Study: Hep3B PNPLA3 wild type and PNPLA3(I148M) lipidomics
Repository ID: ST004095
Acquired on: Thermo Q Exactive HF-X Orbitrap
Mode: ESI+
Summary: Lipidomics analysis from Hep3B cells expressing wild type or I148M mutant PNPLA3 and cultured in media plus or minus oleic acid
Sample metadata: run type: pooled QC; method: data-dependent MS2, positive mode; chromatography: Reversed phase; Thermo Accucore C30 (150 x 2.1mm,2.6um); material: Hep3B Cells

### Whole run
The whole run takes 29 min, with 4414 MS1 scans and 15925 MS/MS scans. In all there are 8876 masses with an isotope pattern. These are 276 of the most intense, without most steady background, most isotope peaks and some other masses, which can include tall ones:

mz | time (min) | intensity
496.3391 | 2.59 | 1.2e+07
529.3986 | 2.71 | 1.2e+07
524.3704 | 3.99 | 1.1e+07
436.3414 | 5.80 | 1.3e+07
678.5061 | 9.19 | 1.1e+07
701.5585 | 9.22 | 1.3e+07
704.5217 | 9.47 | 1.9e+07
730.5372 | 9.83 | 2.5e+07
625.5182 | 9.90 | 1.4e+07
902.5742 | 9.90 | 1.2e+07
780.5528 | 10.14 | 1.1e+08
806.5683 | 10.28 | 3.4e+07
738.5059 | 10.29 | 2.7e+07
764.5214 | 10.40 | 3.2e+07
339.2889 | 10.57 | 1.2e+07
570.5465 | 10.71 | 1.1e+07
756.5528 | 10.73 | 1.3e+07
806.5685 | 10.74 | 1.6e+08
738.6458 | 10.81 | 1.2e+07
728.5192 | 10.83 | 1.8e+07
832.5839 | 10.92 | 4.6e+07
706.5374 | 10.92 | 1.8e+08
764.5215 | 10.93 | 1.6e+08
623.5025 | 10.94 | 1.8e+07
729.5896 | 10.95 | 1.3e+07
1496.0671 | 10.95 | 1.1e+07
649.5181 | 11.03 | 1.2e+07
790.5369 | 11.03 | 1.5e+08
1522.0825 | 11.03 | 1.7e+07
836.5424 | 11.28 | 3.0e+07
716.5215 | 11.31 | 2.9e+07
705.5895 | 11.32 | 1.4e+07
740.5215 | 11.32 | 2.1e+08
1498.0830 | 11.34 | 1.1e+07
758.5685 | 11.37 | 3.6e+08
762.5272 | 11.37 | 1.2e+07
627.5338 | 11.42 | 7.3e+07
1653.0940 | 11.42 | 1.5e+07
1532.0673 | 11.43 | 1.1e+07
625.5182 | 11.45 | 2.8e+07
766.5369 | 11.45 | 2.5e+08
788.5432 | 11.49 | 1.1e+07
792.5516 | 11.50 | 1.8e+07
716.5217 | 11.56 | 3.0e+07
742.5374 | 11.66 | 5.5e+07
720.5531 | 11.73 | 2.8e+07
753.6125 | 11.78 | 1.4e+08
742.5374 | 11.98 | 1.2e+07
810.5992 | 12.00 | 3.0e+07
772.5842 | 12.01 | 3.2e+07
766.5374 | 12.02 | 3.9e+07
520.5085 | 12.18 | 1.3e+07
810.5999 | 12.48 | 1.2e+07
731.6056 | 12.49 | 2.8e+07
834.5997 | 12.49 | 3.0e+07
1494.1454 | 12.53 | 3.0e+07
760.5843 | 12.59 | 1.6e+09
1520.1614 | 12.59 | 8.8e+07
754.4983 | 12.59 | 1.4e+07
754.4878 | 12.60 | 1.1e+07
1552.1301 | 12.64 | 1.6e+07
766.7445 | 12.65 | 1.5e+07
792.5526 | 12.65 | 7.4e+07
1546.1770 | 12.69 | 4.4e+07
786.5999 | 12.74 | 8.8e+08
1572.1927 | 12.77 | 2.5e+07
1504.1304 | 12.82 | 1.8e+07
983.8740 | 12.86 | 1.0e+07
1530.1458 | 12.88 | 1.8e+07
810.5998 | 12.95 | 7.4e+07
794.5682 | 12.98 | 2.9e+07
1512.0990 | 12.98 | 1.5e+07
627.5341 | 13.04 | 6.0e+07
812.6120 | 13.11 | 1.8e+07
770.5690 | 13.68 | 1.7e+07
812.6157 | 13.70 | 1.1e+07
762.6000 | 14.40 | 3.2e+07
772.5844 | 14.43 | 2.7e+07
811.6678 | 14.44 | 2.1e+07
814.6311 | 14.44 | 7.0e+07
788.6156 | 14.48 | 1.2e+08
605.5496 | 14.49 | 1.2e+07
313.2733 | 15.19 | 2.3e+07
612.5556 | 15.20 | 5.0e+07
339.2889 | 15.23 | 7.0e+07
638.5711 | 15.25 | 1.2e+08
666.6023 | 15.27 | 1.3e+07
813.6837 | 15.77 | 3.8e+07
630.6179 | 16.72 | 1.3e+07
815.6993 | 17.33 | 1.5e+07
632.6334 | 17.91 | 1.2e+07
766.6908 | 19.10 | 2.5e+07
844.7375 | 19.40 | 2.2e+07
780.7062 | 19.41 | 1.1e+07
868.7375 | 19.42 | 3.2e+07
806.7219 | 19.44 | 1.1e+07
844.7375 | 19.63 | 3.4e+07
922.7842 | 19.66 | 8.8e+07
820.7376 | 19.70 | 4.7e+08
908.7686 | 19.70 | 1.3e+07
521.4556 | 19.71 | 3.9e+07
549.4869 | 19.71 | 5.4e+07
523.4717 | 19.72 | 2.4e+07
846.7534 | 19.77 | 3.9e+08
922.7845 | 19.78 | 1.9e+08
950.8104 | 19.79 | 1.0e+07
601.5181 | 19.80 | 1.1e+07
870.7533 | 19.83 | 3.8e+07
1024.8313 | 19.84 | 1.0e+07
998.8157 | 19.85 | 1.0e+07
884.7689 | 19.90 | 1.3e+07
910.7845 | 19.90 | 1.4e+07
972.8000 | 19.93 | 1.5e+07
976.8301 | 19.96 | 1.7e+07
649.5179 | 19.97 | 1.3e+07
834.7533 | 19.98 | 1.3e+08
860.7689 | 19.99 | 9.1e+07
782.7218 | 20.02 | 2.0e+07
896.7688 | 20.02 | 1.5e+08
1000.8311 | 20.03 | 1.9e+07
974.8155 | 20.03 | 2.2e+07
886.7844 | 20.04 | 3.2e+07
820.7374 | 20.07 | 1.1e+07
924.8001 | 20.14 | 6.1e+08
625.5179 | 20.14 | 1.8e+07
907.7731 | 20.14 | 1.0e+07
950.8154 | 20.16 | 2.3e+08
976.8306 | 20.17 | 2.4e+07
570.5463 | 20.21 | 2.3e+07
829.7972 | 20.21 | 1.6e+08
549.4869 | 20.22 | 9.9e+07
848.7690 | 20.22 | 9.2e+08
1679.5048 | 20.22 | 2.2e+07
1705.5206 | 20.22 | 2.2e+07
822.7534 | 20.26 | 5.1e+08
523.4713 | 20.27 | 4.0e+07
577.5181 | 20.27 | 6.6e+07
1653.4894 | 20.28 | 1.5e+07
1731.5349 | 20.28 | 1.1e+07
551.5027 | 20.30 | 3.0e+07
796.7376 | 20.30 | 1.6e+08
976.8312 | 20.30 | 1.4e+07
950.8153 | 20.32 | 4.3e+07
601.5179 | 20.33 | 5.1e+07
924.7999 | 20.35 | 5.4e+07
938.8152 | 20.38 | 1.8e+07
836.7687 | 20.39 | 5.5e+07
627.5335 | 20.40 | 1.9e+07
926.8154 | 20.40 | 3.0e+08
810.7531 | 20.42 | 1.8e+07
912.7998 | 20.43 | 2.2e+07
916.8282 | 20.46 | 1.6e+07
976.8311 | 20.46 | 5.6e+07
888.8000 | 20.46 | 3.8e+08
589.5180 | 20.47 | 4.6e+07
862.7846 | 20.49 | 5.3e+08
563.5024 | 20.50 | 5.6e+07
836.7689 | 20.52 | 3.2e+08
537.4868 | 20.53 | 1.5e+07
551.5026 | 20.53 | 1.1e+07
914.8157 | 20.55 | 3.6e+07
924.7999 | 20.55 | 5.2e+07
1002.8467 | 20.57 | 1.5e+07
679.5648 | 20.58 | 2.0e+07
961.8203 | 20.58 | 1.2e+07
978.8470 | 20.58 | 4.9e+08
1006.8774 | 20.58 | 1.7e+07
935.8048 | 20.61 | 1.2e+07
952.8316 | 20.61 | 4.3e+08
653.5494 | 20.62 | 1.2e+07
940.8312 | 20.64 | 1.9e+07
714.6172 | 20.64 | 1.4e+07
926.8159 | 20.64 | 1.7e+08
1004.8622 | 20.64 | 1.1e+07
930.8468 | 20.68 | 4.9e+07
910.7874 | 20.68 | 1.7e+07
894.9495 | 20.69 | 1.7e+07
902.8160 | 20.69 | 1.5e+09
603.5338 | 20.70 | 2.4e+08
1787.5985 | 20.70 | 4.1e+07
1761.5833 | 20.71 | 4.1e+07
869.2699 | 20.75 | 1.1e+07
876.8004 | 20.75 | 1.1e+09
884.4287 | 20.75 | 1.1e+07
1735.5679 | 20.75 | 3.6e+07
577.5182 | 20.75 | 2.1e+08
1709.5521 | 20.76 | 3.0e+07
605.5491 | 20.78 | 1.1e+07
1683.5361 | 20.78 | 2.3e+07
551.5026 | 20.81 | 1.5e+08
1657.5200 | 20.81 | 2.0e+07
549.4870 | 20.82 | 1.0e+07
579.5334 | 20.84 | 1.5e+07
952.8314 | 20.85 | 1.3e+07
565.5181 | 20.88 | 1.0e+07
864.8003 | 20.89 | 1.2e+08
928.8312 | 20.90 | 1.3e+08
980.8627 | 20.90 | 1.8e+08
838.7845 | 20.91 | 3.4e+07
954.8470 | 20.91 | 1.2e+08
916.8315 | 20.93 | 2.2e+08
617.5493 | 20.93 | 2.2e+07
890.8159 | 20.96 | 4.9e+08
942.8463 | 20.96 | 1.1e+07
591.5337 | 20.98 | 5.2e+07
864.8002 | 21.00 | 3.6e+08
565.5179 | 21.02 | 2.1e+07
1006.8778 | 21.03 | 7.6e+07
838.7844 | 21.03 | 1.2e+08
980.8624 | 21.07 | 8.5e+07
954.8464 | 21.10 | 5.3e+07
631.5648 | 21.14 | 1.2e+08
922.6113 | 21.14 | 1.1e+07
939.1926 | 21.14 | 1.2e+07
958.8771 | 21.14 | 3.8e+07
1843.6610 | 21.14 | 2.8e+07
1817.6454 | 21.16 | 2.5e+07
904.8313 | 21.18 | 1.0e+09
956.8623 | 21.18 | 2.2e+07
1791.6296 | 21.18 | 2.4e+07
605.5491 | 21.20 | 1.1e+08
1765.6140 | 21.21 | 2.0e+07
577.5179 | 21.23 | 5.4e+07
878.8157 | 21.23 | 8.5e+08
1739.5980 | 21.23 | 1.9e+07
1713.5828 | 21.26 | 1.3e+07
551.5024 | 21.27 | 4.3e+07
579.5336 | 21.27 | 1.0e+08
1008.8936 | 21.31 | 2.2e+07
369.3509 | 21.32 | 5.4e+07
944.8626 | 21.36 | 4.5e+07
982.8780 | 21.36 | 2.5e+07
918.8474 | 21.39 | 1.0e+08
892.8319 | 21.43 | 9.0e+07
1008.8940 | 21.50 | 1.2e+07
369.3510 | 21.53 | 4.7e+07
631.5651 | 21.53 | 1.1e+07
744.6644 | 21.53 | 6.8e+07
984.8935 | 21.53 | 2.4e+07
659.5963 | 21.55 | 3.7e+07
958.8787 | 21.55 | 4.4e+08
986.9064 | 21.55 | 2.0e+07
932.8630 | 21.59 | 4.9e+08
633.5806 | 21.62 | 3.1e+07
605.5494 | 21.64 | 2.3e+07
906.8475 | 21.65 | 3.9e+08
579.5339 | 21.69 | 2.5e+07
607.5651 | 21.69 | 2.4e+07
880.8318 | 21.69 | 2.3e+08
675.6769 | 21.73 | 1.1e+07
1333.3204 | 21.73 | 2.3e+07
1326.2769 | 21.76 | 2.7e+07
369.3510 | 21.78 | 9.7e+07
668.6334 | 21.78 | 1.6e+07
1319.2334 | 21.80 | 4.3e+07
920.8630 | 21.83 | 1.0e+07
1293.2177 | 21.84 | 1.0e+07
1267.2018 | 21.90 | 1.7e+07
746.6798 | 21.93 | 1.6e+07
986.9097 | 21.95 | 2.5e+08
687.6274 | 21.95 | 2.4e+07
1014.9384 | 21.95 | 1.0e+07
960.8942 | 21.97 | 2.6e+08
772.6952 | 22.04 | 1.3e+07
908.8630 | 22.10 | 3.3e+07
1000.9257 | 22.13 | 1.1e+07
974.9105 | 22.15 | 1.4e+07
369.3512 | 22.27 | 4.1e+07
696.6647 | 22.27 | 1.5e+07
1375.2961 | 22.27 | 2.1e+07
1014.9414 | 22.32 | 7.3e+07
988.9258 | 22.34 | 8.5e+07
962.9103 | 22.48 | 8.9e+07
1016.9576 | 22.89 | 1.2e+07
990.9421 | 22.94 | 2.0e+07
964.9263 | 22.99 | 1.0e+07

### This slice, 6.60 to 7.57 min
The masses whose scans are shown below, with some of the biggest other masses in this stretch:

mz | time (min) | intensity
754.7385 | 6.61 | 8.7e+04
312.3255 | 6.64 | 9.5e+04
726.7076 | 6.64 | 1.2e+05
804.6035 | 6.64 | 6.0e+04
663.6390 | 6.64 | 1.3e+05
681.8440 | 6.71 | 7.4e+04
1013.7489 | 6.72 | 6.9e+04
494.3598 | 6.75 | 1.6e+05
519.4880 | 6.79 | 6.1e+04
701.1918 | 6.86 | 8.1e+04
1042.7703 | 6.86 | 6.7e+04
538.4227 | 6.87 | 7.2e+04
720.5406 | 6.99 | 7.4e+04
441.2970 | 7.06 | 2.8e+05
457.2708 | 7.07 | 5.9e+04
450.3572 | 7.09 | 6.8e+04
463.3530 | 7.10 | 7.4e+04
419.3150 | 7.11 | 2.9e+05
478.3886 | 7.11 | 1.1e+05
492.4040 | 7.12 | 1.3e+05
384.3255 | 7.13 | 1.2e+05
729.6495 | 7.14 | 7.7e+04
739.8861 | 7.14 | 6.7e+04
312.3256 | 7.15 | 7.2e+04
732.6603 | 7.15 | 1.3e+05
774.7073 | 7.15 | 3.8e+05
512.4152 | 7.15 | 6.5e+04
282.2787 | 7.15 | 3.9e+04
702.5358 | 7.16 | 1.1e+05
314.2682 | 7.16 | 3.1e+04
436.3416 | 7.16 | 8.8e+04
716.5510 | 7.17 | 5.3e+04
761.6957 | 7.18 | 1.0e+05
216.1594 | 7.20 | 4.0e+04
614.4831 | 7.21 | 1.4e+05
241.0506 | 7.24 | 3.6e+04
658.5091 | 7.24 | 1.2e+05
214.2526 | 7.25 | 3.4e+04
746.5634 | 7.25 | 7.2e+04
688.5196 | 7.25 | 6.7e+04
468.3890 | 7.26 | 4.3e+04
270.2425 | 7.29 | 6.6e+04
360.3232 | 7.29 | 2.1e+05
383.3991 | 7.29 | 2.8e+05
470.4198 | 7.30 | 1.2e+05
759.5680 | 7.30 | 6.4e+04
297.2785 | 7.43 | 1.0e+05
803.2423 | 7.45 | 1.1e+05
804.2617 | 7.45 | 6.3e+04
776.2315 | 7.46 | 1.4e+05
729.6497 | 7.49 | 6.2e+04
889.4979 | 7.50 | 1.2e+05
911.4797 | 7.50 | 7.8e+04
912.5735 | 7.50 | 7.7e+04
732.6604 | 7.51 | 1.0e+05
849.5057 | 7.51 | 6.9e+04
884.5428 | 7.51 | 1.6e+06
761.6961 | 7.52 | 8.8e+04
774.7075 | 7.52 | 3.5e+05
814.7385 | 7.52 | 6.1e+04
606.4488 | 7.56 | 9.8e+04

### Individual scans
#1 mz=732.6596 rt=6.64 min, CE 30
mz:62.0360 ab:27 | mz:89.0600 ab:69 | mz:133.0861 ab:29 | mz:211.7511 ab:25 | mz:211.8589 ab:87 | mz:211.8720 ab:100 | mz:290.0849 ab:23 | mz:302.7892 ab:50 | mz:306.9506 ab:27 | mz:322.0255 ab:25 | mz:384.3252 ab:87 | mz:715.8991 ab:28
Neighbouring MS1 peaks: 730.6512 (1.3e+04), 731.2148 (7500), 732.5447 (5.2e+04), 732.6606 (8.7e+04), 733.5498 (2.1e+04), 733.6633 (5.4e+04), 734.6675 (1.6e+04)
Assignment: Not annotated.

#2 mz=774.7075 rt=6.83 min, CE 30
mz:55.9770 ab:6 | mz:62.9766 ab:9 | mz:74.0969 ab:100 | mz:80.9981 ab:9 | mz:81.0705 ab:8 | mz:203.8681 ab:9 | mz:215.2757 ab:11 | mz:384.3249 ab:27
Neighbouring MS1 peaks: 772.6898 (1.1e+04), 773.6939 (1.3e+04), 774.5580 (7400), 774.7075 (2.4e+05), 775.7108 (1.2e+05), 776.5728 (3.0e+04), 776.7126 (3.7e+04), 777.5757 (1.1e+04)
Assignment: Unknown.

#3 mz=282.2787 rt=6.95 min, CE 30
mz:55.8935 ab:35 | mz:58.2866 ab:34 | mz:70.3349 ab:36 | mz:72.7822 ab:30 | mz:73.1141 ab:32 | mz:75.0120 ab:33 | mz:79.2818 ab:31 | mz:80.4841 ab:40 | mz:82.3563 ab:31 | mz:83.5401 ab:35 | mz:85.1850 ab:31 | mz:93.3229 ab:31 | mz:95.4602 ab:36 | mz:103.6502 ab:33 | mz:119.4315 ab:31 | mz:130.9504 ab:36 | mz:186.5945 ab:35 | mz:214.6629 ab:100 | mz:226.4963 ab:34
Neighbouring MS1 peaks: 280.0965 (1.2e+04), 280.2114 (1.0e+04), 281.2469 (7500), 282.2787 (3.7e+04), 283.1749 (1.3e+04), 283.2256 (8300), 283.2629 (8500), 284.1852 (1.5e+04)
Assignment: Ion formula probably C18H36NO+. Some main peaks are unassigned, so the spectrum may be mixed.

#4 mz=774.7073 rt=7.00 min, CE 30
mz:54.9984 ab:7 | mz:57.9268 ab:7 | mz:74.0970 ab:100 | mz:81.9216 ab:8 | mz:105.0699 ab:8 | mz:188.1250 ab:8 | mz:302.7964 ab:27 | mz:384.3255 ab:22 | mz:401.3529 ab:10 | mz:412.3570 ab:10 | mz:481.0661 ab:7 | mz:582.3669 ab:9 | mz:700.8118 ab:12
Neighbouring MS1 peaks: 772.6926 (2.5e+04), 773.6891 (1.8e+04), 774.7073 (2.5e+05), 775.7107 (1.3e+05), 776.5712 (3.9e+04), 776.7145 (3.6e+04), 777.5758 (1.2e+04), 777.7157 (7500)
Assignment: Unknown.

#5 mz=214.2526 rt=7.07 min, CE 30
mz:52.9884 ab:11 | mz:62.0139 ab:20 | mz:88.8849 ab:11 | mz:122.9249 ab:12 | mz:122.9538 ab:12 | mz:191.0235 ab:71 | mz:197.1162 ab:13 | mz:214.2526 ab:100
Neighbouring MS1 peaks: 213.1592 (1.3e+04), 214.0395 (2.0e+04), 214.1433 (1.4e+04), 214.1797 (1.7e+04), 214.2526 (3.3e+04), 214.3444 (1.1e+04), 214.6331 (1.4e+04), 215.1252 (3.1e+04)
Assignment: Ion formula probably C14H32N+. The spectrum may be mixed.

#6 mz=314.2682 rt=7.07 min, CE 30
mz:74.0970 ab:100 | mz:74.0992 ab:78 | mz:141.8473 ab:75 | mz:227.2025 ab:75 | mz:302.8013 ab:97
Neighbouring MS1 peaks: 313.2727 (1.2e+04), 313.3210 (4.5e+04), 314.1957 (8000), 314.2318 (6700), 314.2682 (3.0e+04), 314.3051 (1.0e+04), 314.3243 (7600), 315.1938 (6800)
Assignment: Ion formula probably C18H36NO3+. Some main peaks are unassigned, so the spectrum may be mixed. The spectrum may be mixed.

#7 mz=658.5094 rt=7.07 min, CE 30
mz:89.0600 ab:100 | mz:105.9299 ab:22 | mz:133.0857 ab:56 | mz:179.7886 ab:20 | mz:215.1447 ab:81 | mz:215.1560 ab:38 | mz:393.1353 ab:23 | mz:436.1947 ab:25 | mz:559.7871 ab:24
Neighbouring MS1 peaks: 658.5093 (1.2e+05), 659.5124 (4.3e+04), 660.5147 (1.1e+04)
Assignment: Ion formula probably C33H72NO11+.

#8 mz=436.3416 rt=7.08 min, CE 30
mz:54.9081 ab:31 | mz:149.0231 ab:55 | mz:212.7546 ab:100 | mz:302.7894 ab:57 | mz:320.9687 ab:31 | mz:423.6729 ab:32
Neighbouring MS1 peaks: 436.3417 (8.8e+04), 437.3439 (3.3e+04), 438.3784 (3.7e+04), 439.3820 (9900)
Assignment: Ion formula C26H46NO4+; adduct and structure open. This ion alone may not settle the call. Some main peaks are unassigned, so the spectrum may be mixed.

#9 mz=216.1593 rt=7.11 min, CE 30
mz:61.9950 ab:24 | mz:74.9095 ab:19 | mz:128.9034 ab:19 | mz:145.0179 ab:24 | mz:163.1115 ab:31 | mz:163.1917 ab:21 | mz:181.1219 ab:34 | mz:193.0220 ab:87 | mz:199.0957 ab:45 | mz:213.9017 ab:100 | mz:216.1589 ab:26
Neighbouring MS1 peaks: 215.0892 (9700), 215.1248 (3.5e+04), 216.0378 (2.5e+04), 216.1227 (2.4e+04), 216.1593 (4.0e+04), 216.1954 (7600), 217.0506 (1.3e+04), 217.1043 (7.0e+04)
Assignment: Ion formula probably C11H22NO3+. This spectrum alone may not be enough to confirm it. Some main peaks are unassigned, so the spectrum may be mixed. The spectrum may be mixed.

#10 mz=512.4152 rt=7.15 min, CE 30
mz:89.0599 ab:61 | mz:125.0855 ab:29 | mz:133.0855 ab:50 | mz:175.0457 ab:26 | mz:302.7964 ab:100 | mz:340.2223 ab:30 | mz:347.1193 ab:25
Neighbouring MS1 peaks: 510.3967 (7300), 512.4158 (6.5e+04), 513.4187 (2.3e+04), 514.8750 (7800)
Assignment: Ion formula probably C26H58NO8+. Some main peaks are unassigned, so the spectrum may be mixed.

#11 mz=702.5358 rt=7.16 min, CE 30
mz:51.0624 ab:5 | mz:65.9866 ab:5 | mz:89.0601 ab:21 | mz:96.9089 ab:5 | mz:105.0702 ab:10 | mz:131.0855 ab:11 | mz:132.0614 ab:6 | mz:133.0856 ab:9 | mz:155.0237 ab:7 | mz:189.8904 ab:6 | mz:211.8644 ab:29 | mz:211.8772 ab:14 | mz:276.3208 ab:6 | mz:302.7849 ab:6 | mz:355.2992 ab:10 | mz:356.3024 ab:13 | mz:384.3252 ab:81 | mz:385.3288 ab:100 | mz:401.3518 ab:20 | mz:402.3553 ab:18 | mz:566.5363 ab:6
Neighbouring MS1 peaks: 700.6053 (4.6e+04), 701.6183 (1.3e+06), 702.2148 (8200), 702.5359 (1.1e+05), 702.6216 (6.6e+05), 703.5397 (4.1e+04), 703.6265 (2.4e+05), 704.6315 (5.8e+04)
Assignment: Unknown. The spectrum may be mixed.

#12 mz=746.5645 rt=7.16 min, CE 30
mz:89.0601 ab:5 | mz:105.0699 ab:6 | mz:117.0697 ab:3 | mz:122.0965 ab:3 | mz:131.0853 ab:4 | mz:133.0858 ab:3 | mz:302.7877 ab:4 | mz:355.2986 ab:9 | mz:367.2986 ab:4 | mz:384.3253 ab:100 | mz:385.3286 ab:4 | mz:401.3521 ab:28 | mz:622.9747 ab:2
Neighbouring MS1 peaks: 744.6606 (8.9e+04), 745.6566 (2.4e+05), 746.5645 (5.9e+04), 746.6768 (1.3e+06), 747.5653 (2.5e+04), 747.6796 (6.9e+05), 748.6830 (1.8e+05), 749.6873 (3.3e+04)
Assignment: Unknown. The spectrum may be mixed.

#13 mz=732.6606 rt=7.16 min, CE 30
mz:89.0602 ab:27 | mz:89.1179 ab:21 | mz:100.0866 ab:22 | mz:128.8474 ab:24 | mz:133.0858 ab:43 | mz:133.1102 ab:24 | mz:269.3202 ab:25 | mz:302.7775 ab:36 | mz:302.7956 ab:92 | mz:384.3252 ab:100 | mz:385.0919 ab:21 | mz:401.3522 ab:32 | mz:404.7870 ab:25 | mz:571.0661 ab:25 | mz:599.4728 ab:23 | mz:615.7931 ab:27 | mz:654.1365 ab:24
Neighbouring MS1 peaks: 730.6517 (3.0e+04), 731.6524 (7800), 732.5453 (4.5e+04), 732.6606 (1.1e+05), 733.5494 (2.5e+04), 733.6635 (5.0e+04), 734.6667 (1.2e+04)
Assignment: No confident match or formula.

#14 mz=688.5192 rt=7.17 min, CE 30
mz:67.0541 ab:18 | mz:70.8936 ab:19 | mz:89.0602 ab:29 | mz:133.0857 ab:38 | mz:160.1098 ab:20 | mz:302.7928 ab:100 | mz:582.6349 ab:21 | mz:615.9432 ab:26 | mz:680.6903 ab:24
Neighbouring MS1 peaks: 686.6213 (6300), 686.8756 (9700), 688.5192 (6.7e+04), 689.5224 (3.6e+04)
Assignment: Unassigned.

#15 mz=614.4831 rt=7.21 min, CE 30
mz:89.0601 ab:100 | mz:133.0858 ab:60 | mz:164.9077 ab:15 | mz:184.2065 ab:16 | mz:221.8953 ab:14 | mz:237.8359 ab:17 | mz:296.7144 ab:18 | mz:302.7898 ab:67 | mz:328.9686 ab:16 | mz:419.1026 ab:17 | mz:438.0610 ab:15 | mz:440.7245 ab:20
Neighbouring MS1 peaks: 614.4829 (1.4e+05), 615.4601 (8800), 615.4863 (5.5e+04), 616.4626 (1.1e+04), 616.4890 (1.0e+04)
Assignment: Ion C31H68NO10+, likely [M+NH4]+ of C31H64O10; structure open. Some main peaks are unassigned, so the spectrum may be mixed.

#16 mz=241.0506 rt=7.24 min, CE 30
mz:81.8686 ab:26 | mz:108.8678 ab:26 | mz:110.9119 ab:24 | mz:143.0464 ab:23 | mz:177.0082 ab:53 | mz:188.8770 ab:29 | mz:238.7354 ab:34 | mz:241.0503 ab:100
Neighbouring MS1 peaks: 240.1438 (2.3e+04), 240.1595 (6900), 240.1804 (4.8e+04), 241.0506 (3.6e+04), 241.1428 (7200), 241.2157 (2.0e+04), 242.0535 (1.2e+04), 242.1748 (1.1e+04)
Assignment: Likely inorganic or metal-containing ion. Estimated probability 0.65.

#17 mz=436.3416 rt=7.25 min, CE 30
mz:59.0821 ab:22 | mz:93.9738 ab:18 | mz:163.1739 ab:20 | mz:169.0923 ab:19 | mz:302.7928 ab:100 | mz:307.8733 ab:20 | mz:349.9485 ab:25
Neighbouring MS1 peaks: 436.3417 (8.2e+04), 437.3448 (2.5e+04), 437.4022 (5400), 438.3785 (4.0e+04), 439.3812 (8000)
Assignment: Ion formula C26H46NO4+; adduct and structure open. This ion alone may not settle the call. Some main peaks are unassigned, so the spectrum may be mixed.

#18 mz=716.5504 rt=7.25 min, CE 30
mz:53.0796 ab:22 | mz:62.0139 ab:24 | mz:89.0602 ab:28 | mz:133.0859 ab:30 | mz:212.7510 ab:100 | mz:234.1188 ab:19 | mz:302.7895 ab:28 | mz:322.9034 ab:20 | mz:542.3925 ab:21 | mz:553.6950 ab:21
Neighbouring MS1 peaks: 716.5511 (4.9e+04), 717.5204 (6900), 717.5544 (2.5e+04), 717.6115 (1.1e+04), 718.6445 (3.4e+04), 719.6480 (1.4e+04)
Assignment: Not annotated.

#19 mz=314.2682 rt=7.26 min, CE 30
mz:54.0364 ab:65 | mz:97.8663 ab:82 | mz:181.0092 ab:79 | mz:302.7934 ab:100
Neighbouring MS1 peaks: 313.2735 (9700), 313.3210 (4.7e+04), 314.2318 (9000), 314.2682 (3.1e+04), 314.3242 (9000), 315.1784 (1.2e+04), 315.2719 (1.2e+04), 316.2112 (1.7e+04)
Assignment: Ion formula probably C18H36NO3+. A better scan would help confirm this. Some main peaks are unassigned, so the spectrum may be mixed.

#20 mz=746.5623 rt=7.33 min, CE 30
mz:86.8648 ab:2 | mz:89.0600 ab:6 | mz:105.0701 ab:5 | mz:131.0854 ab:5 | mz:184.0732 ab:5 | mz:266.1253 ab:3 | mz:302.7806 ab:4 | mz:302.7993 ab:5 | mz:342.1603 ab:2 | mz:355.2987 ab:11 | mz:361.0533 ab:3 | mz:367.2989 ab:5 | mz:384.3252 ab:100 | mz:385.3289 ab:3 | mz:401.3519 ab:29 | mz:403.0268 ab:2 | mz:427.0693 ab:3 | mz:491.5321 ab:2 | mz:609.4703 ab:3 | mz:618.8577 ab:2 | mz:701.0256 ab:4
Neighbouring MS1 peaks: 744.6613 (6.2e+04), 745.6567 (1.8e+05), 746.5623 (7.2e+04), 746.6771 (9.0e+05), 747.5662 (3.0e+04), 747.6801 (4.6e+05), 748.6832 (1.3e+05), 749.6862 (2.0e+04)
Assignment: Unassigned. The spectrum may be mixed.

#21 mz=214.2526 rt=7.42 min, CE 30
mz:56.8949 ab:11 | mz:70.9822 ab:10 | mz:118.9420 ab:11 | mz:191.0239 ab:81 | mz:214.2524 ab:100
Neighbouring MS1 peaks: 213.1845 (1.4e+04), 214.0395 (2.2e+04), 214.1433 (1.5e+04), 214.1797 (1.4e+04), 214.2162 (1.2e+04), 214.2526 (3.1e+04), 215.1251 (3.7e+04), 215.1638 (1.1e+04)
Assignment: Ion formula probably C14H32N+. The spectrum may be mixed.

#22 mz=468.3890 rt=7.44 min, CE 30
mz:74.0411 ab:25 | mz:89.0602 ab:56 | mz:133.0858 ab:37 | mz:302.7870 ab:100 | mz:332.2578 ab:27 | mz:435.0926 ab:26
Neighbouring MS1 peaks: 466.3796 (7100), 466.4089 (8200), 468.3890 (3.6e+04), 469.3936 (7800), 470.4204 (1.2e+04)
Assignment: No annotation.

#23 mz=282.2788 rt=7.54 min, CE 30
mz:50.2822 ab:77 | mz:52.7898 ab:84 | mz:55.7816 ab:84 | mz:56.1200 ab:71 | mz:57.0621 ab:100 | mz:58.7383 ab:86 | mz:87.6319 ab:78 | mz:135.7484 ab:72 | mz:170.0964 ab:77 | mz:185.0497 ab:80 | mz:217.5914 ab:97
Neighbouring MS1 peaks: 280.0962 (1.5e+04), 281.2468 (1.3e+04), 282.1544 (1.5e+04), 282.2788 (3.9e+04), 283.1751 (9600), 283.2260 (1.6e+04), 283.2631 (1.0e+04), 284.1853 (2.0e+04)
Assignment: Ion formula probably C18H36NO+. Some main peaks are unassigned, so the spectrum may be mixed.

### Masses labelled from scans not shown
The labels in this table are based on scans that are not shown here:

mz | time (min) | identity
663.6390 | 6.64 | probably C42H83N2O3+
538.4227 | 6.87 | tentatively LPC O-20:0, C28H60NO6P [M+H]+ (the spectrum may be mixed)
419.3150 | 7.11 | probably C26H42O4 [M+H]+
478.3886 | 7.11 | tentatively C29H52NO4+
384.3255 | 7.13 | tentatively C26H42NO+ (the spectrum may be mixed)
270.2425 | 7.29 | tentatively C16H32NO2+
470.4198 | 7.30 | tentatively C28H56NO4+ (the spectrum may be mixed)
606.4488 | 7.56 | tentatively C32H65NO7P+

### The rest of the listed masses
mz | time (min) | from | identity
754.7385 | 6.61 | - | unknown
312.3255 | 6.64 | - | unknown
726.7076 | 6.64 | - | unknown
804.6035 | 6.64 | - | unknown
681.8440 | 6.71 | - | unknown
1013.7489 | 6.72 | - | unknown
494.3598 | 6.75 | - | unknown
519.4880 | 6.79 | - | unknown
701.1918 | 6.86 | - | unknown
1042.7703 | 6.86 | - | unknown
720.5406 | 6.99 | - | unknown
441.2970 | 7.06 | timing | probably [M+Na]+ of the molecule that gives 419.3150 (C26H42O4)
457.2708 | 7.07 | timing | probably [M+K]+ of the molecule that gives 419.3150 (C26H42O4)
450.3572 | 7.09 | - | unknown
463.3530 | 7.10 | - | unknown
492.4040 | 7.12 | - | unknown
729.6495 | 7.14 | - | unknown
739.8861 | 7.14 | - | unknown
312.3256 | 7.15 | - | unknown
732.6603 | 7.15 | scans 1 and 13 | unknown
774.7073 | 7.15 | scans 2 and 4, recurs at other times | unknown (perhaps background, or a peak's tail)
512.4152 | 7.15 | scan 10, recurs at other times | tentatively C26H58NO8+ (the spectrum may be mixed) (perhaps background, or a peak's tail)
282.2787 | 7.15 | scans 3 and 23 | tentatively C18H36NO+ (the spectrum may be mixed)
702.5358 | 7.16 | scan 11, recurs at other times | unknown (perhaps background, or a peak's tail)
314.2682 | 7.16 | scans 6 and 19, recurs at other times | tentatively C18H36NO3+ (the spectrum may be mixed) (perhaps background, or a peak's tail)
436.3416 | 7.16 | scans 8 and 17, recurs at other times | probably C26H46NO4+ (the spectrum may be mixed) (perhaps background, or a peak's tail)
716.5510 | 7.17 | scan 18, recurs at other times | unknown (perhaps background, or a peak's tail)
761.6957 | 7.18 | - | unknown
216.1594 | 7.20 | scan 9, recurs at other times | tentatively C11H22NO3+ (the spectrum may be mixed) (perhaps background, or a peak's tail)
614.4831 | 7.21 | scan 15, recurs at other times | probably C31H64O10 [M+NH4]+ (the spectrum may be mixed) (perhaps background, or a peak's tail)
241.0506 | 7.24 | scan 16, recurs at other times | probably an inorganic or metal-containing ion (perhaps background, or a peak's tail)
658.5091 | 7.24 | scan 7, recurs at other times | tentatively C33H72NO11+ (perhaps background, or a peak's tail)
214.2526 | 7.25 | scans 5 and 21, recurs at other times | tentatively C14H32N+ (the spectrum may be mixed) (perhaps background, or a peak's tail)
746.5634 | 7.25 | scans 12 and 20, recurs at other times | unknown (perhaps background, or a peak's tail)
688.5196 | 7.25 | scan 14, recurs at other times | unknown (perhaps background, or a peak's tail)
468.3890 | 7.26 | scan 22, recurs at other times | unknown (perhaps background, or a peak's tail)
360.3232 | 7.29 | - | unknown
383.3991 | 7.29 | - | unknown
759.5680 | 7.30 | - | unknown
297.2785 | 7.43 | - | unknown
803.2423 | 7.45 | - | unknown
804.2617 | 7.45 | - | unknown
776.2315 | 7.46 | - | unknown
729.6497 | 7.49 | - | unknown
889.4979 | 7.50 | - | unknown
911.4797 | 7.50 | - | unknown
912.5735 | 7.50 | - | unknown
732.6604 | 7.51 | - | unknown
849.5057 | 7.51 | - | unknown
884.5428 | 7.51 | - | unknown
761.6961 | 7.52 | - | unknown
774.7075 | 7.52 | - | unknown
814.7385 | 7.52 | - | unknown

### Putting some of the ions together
- At 7.11 min, 3 masses probably come from one molecule, C26H42O4: 419.3150 [M+H]+, 441.2970 [M+Na]+ and 457.2708 [M+K]+.